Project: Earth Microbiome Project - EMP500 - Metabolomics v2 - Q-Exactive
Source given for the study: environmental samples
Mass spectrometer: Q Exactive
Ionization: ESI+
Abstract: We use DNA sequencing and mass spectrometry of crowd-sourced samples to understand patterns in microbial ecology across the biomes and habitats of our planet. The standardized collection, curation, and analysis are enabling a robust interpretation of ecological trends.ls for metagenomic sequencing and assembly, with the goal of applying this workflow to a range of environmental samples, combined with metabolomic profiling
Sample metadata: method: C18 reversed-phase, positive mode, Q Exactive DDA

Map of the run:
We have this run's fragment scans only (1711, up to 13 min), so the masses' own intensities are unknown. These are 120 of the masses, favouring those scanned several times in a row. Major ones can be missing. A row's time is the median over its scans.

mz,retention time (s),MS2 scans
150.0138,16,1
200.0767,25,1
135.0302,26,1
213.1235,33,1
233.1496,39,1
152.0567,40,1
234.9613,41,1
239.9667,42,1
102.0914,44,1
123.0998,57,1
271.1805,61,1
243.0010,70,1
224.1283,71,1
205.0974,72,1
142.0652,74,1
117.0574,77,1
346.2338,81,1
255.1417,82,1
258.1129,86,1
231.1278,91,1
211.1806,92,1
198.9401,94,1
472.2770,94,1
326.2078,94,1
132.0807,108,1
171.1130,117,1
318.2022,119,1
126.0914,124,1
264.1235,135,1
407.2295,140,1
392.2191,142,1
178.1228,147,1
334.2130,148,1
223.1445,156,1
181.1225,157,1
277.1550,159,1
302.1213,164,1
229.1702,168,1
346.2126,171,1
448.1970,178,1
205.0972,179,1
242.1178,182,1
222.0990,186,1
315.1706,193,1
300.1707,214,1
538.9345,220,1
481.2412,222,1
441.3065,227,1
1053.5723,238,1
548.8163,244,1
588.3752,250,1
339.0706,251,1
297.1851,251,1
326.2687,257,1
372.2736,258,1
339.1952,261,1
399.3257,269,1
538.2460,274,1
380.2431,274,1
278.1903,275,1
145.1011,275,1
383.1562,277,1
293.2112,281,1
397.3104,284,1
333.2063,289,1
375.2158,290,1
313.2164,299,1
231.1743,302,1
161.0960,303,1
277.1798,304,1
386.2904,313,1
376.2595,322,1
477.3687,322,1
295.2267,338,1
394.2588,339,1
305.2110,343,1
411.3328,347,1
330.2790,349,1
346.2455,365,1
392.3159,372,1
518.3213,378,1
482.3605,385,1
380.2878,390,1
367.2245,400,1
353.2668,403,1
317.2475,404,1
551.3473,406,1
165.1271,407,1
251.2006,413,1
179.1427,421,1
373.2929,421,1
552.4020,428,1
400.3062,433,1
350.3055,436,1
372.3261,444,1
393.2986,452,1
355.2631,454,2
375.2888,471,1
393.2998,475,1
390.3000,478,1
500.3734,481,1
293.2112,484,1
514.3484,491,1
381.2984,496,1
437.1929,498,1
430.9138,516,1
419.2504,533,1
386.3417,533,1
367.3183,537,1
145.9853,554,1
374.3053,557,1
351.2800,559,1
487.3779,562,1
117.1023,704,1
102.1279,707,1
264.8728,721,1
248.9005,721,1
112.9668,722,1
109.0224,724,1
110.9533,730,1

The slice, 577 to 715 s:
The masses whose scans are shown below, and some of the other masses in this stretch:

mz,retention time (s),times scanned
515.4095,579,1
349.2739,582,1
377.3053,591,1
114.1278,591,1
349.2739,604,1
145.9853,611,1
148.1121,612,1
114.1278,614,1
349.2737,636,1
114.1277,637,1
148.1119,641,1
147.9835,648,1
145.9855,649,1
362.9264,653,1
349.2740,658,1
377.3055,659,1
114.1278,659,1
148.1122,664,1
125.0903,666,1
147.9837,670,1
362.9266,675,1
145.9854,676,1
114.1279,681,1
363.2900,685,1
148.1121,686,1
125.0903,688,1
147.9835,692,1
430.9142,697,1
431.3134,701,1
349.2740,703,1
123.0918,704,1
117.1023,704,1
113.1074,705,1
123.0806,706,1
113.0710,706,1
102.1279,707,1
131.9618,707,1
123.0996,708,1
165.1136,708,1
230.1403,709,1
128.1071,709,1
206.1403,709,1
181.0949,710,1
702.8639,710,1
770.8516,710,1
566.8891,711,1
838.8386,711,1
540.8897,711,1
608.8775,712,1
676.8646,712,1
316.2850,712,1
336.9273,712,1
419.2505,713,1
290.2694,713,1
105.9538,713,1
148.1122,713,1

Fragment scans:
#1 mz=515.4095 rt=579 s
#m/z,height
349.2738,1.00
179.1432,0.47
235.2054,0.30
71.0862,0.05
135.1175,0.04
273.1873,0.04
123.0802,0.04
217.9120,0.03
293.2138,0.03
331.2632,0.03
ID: Best ion formula, uncertain: C33H55O4+.
Annotated peaks: 71.0862 C5H11+; 135.1175 C10H15+; 179.1432 C12H19O+; 235.2054 C16H27O+; 349.2738 C22H37O3+ loss of C11H18O

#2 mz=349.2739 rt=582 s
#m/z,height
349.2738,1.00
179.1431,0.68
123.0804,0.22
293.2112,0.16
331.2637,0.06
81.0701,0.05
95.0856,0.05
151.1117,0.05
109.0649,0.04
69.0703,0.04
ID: Composition C22H37O3+; not identified further.
Annotated peaks: 69.0703 C5H9+; 81.0701 C6H9+; 95.0856 C7H11+; 109.0649 C7H9O+; 123.0804 C8H11O+; 151.1117 C10H15O+ loss of C12H22O2; 179.1431 C12H19O+ loss of C10H18O2; 293.2112 C18H29O3+ loss of C4H8; 331.2637 C22H35O2+ loss of H2O; 349.2738 C22H37O3+ precursor

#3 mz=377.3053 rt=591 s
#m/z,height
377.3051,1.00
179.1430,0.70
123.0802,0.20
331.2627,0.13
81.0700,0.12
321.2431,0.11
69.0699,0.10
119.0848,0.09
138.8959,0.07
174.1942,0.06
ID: Composition C24H41O3+; not identified further. Class: Fatty Acyls.
Annotated peaks: 69.0699 C5H9+; 81.0700 C6H9+; 119.0848 C9H11+; 123.0802 C8H11O+; 179.1430 C12H19O+ loss of C12H22O2; 321.2431 C20H33O3+ loss of C4H8; 331.2627 C22H35O2+ loss of C2H6O; 377.3051 C24H41O3+ precursor

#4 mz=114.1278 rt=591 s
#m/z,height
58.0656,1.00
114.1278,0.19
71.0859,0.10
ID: Composition C7H16N+; not identified further.
Annotated peaks: 58.0656 C3H8N+ loss of C4H8; 71.0859 C5H11+ loss of C2H5N; 114.1278 C7H16N+ precursor

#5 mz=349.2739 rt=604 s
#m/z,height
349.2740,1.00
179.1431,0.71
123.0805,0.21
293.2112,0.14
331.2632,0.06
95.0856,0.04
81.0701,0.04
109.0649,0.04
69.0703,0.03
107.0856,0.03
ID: Likely formula C22H36O3 ([M+H]+, ion C22H37O3+).
Ranked candidates for C22H36O3 [M+H]+: 12,15-Epoxy-13,14-dimethyleicosa-10,12,14-trienoic acid, CCCCCc1oc(C=CCCCCCCCCC(=O)O)c(C)c1C 0.38; not listed 0.62
Annotated peaks: 69.0703 C5H9+; 81.0701 C6H9+; 95.0856 C7H11+; 107.0856 C8H11+; 109.0649 C7H9O+; 123.0805 C8H11O+; 179.1431 C12H19O+ loss of C10H18O2; 293.2112 C18H29O3+ loss of C4H8; 331.2632 C22H35O2+ loss of H2O; 349.2740 C22H37O3+ precursor

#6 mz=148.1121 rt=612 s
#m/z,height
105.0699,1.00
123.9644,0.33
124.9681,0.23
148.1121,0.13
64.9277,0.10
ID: Composition C10H14N+; not identified further.
Annotated peaks: 105.0699 C8H9+ loss of C2H5N; 148.1121 C10H14N+ precursor

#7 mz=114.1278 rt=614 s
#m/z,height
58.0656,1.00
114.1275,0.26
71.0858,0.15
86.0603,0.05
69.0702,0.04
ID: Composition C7H16N+; not identified further.
Annotated peaks: 58.0656 C3H8N+ loss of C4H8; 71.0858 C5H11+ loss of C2H5N; 114.1275 C7H16N+ precursor

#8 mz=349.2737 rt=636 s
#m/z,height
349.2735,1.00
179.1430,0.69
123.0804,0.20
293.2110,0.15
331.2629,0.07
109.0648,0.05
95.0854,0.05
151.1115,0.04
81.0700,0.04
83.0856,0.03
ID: Composition C22H37O3+; not identified further.
Annotated peaks: 81.0700 C6H9+; 83.0856 C6H11+; 95.0854 C7H11+; 109.0648 C7H9O+; 123.0804 C8H11O+; 151.1115 C10H15O+ loss of C12H22O2; 179.1430 C12H19O+ loss of C10H18O2; 293.2110 C18H29O3+ loss of C4H8; 331.2629 C22H35O2+ loss of H2O; 349.2735 C22H37O3+ precursor

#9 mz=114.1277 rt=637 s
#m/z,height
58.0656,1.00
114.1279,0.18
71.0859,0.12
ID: Composition C7H16N+; not identified further.
Annotated peaks: 58.0656 C3H8N+ loss of C4H8; 71.0859 C5H11+ loss of C2H5N; 114.1279 C7H16N+ precursor

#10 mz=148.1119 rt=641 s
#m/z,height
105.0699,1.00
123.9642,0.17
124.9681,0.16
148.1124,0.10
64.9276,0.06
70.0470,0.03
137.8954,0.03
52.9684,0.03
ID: Composition C10H14N+; not identified further.
Annotated peaks: 105.0699 C8H9+ loss of C2H5N; 148.1124 C10H14N+ precursor

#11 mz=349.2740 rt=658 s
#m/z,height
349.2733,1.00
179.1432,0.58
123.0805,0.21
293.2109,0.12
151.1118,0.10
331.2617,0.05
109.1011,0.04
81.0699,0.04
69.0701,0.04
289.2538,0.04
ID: Composition C22H37O3+; not identified further.
Annotated peaks: 69.0701 C5H9+; 81.0699 C6H9+; 109.1011 C8H13+; 123.0805 C8H11O+; 151.1118 C10H15O+ loss of C12H22O2; 179.1432 C12H19O+ loss of C10H18O2; 293.2109 C18H29O3+ loss of C4H8; 349.2733 C22H37O3+ precursor

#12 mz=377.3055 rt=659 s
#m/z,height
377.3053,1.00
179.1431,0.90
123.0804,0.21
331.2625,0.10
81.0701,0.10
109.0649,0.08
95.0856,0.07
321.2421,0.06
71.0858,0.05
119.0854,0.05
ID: Likely formula C24H40O3 ([M+H]+, ion C24H41O3+). Class: Fatty Acyls.
Ranked candidates for C24H40O3 [M+H]+: CCCCCc1oc(C=CCCCCCCCCC(=O)OCC)c(C)c1C (in silico) 0.16; not listed 0.84
Annotated peaks: 71.0858 C5H11+; 81.0701 C6H9+; 95.0856 C7H11+; 109.0649 C7H9O+; 119.0854 C9H11+; 123.0804 C8H11O+; 179.1431 C12H19O+ loss of C12H22O2; 321.2421 C20H33O3+ loss of C4H8; 331.2625 C22H35O2+ loss of C2H6O; 377.3053 C24H41O3+ precursor

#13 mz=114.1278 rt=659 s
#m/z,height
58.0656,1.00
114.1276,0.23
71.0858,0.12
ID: Composition C7H16N+; not identified further.
Annotated peaks: 58.0656 C3H8N+ loss of C4H8; 71.0858 C5H11+ loss of C2H5N; 114.1276 C7H16N+ precursor

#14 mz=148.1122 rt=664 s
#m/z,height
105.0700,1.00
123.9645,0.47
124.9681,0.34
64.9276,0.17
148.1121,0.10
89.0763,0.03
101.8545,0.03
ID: Composition C10H14N+; not identified further.
Annotated peaks: 105.0700 C8H9+ loss of C2H5N; 148.1121 C10H14N+ precursor

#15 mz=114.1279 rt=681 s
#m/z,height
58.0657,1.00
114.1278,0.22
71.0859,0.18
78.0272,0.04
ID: Likely formula C7H15N ([M+H]+, ion C7H16N+).
Ranked candidates for C7H16N [M]+: mepiquat, C[N+]1(C)CCCCC1 0.07; 1,1,2,2-tetramethylazetidin-1-ium, CC1(C)CC[N+]1(C)C 0.05; not listed 0.88
Annotated peaks: 58.0657 C3H8N+ loss of C4H8; 71.0859 C5H11+ loss of C2H5N; 114.1278 C7H16N+ precursor

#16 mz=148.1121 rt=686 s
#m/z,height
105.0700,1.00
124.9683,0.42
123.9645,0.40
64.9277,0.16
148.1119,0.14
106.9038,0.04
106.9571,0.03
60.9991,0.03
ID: Composition C10H14N+; not identified further.
Annotated peaks: 105.0700 C8H9+ loss of C2H5N; 148.1119 C10H14N+ precursor

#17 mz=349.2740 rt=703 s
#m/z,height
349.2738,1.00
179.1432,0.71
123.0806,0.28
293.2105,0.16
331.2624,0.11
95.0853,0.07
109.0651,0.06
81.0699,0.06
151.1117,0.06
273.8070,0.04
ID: Composition C22H37O3+; not identified further.
Annotated peaks: 81.0699 C6H9+; 95.0853 C7H11+; 109.0651 C7H9O+; 123.0806 C8H11O+; 151.1117 C10H15O+ loss of C12H22O2; 179.1432 C12H19O+ loss of C10H18O2; 293.2105 C18H29O3+ loss of C4H8; 331.2624 C22H35O2+ loss of H2O; 349.2738 C22H37O3+ precursor

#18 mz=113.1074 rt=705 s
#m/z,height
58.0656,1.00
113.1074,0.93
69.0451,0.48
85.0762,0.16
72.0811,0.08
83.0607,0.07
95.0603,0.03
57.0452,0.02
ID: Likely formula C6H12N2 ([M+H]+, ion C6H13N2+). Class: Organonitrogen compounds.
Ranked candidates for C6H13N2 [M]+: cyanomethyl-ethyl-dimethylazanium, CC[N+](C)(C)CC#N 0.15; not listed 0.85
Annotated peaks: 58.0656 C3H8N+ loss of C3H5N; 69.0451 C3H5N2+ loss of C3H8; 72.0811 C4H10N+ loss of C2H3N; 83.0607 C4H7N2+ loss of C2H6; 85.0762 C4H9N2+ loss of C2H4; 113.1074 C6H13N2+ precursor

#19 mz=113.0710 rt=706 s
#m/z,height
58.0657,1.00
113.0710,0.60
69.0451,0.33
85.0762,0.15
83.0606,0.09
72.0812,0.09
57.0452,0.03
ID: Composition C5H9N2O+; not identified further.
Annotated peaks: 58.0657 C3H8N+ loss of C2HNO; 69.0451 C3H5N2+ loss of C2H4O; 83.0606 C4H7N2+ loss of CH2O; 85.0762 C4H9N2+ loss of CO; 113.0710 C5H9N2O+ precursor

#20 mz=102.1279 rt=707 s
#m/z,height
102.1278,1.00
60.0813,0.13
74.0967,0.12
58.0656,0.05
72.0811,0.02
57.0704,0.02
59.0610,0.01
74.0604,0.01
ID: Composition C6H16N+; not identified further. Class: Organonitrogen compounds.
Annotated peaks: 57.0704 C4H9+ loss of C2H7N; 58.0656 C3H8N+ loss of C3H8; 60.0813 C3H10N+ loss of C3H6; 72.0811 C4H10N+ loss of C2H6; 74.0967 C4H12N+ loss of C2H4; 102.1278 C6H16N+ precursor

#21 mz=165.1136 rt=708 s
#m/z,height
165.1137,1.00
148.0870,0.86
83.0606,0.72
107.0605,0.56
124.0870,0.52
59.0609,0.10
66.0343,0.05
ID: Composition C8H13N4+; not identified further.
Annotated peaks: 59.0609 C2H7N2+ loss of C6H6N2; 66.0343 C4H4N+ loss of C4H9N3; 83.0606 C4H7N2+ loss of C4H6N2; 107.0605 C6H7N2+ loss of C2H6N2; 124.0870 C6H10N3+ loss of C2H3N; 148.0870 C8H10N3+ loss of NH3; 165.1137 C8H13N4+ precursor

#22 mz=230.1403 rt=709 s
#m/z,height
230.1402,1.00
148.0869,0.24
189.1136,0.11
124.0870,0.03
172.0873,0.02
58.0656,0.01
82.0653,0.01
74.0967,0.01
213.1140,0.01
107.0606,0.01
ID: Composition C12H16N5+; not identified further. Class: Diazines.
Annotated peaks: 58.0656 C3H8N+ loss of C9H8N4; 74.0967 C4H12N+ loss of C8H4N4; 82.0653 C5H8N+ loss of C7H8N4; 107.0606 C6H7N2+ loss of C6H9N3; 124.0870 C6H10N3+ loss of C6H6N2; 148.0869 C8H10N3+ loss of C4H6N2; 172.0873 C10H10N3+ loss of C2H6N2; 189.1136 C10H13N4+ loss of C2H3N; 213.1140 C12H13N4+ loss of NH3; 230.1402 C12H16N5+ precursor

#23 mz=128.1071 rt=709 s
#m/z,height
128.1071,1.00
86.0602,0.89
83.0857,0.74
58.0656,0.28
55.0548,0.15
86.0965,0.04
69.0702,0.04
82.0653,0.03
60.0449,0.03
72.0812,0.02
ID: Composition C7H14NO+; not identified further.
Annotated peaks: 55.0548 C4H7+ loss of C3H7NO; 58.0656 C3H8N+ loss of C4H6O; 69.0702 C5H9+ loss of C2H5NO; 83.0857 C6H11+ loss of CH3NO; 86.0602 C4H8NO+ loss of C3H6; 86.0965 C5H12N+ loss of C2H2O; 128.1071 C7H14NO+ precursor

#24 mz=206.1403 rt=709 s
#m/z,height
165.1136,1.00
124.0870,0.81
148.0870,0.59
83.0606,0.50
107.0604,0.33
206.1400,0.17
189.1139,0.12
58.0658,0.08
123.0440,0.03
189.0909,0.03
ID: Composition C10H16N5+; not identified further.
Annotated peaks: 58.0658 C3H8N+ loss of C7H8N4; 83.0606 C4H7N2+ loss of C6H9N3; 107.0604 C6H7N2+ loss of C4H9N3; 124.0870 C6H10N3+ loss of C4H6N2; 148.0870 C8H10N3+ loss of C2H6N2; 165.1136 C8H13N4+ loss of C2H3N; 189.1139 C10H13N4+ loss of NH3; 206.1400 C10H16N5+ precursor

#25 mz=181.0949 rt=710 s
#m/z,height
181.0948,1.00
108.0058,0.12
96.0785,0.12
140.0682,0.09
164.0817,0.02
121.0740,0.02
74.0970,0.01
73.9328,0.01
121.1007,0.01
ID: Likely formula C7H14N2O2 ([M+Na]+, ion C7H14N2NaO2+).
Ranked candidates for C7H14N2O2 [M+Na]+: N-(diethylcarbamoyl)acetamide, CCN(CC)C(=O)NC(C)=O 0.14; not listed 0.86
Annotated peaks: 74.0970 C4H12N+ loss of C3H2NNaO2; 96.0785 C4H11NNa+ loss of C3H3NO2; 108.0058 C3H3NNaO2+ loss of C4H11N; 121.0740 C5H10N2Na+ loss of C2H4O2; 140.0682 C5H11NNaO2+ loss of C2H3N; 181.0948 C7H14N2NaO2+ precursor

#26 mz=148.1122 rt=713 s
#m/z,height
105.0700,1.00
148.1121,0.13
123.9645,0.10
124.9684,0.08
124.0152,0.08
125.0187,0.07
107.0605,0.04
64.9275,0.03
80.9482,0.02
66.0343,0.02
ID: Composition C10H14N+; not identified further.
Annotated peaks: 105.0700 C8H9+ loss of C2H5N; 148.1121 C10H14N+ precursor

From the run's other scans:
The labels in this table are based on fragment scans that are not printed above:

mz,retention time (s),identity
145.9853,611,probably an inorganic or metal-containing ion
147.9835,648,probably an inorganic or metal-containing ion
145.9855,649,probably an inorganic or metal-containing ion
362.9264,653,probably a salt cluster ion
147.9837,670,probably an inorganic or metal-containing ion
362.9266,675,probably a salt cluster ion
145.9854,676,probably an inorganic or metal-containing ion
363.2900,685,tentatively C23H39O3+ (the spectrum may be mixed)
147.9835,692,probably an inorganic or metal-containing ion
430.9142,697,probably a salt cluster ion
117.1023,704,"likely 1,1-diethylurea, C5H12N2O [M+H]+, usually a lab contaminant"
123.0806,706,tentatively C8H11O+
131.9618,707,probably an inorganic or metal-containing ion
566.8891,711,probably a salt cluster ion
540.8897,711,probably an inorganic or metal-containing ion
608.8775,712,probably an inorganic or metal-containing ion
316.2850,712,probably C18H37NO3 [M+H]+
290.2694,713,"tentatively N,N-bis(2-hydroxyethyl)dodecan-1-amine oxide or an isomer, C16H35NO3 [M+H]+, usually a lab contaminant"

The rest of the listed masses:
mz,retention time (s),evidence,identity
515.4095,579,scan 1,tentatively C33H55O4+
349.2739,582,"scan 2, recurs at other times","C22H37O3+ (perhaps background, or a peak's tail)"
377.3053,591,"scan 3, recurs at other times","C24H41O3+ (perhaps background, or a peak's tail)"
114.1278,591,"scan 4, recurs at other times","C7H16N+ (perhaps background, or a peak's tail)"
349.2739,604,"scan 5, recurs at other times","probably C22H36O3 [M+H]+ (perhaps background, or a peak's tail)"
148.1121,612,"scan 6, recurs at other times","C10H14N+ (perhaps background, or a peak's tail)"
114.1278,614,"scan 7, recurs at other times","C7H16N+ (perhaps background, or a peak's tail)"
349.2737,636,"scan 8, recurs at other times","C22H37O3+ (perhaps background, or a peak's tail)"
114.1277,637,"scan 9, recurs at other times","C7H16N+ (perhaps background, or a peak's tail)"
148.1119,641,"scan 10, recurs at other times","C10H14N+ (perhaps background, or a peak's tail)"
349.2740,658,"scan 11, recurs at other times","C22H37O3+ (perhaps background, or a peak's tail)"
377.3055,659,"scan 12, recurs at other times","probably C24H40O3 [M+H]+ (perhaps background, or a peak's tail)"
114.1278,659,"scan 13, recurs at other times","C7H16N+ (perhaps background, or a peak's tail)"
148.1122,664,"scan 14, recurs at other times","C10H14N+ (perhaps background, or a peak's tail)"
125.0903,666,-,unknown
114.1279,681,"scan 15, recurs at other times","probably C7H15N [M+H]+ (perhaps background, or a peak's tail)"
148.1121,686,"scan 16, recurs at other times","C10H14N+ (perhaps background, or a peak's tail)"
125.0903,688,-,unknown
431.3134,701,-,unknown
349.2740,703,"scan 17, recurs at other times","C22H37O3+ (perhaps background, or a peak's tail)"
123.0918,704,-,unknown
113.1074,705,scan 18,probably C6H12N2 [M+H]+
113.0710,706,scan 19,C5H9N2O+
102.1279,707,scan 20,C6H16N+
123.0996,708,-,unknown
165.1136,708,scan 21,C8H13N4+
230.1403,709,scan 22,C12H16N5+
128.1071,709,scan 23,C7H14NO+
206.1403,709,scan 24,C10H16N5+
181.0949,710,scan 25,probably C7H14N2O2 [M+Na]+
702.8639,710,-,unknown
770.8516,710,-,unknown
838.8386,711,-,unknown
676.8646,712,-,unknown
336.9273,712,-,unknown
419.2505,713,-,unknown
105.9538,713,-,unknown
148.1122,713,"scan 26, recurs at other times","C10H14N+ (perhaps background, or a peak's tail)"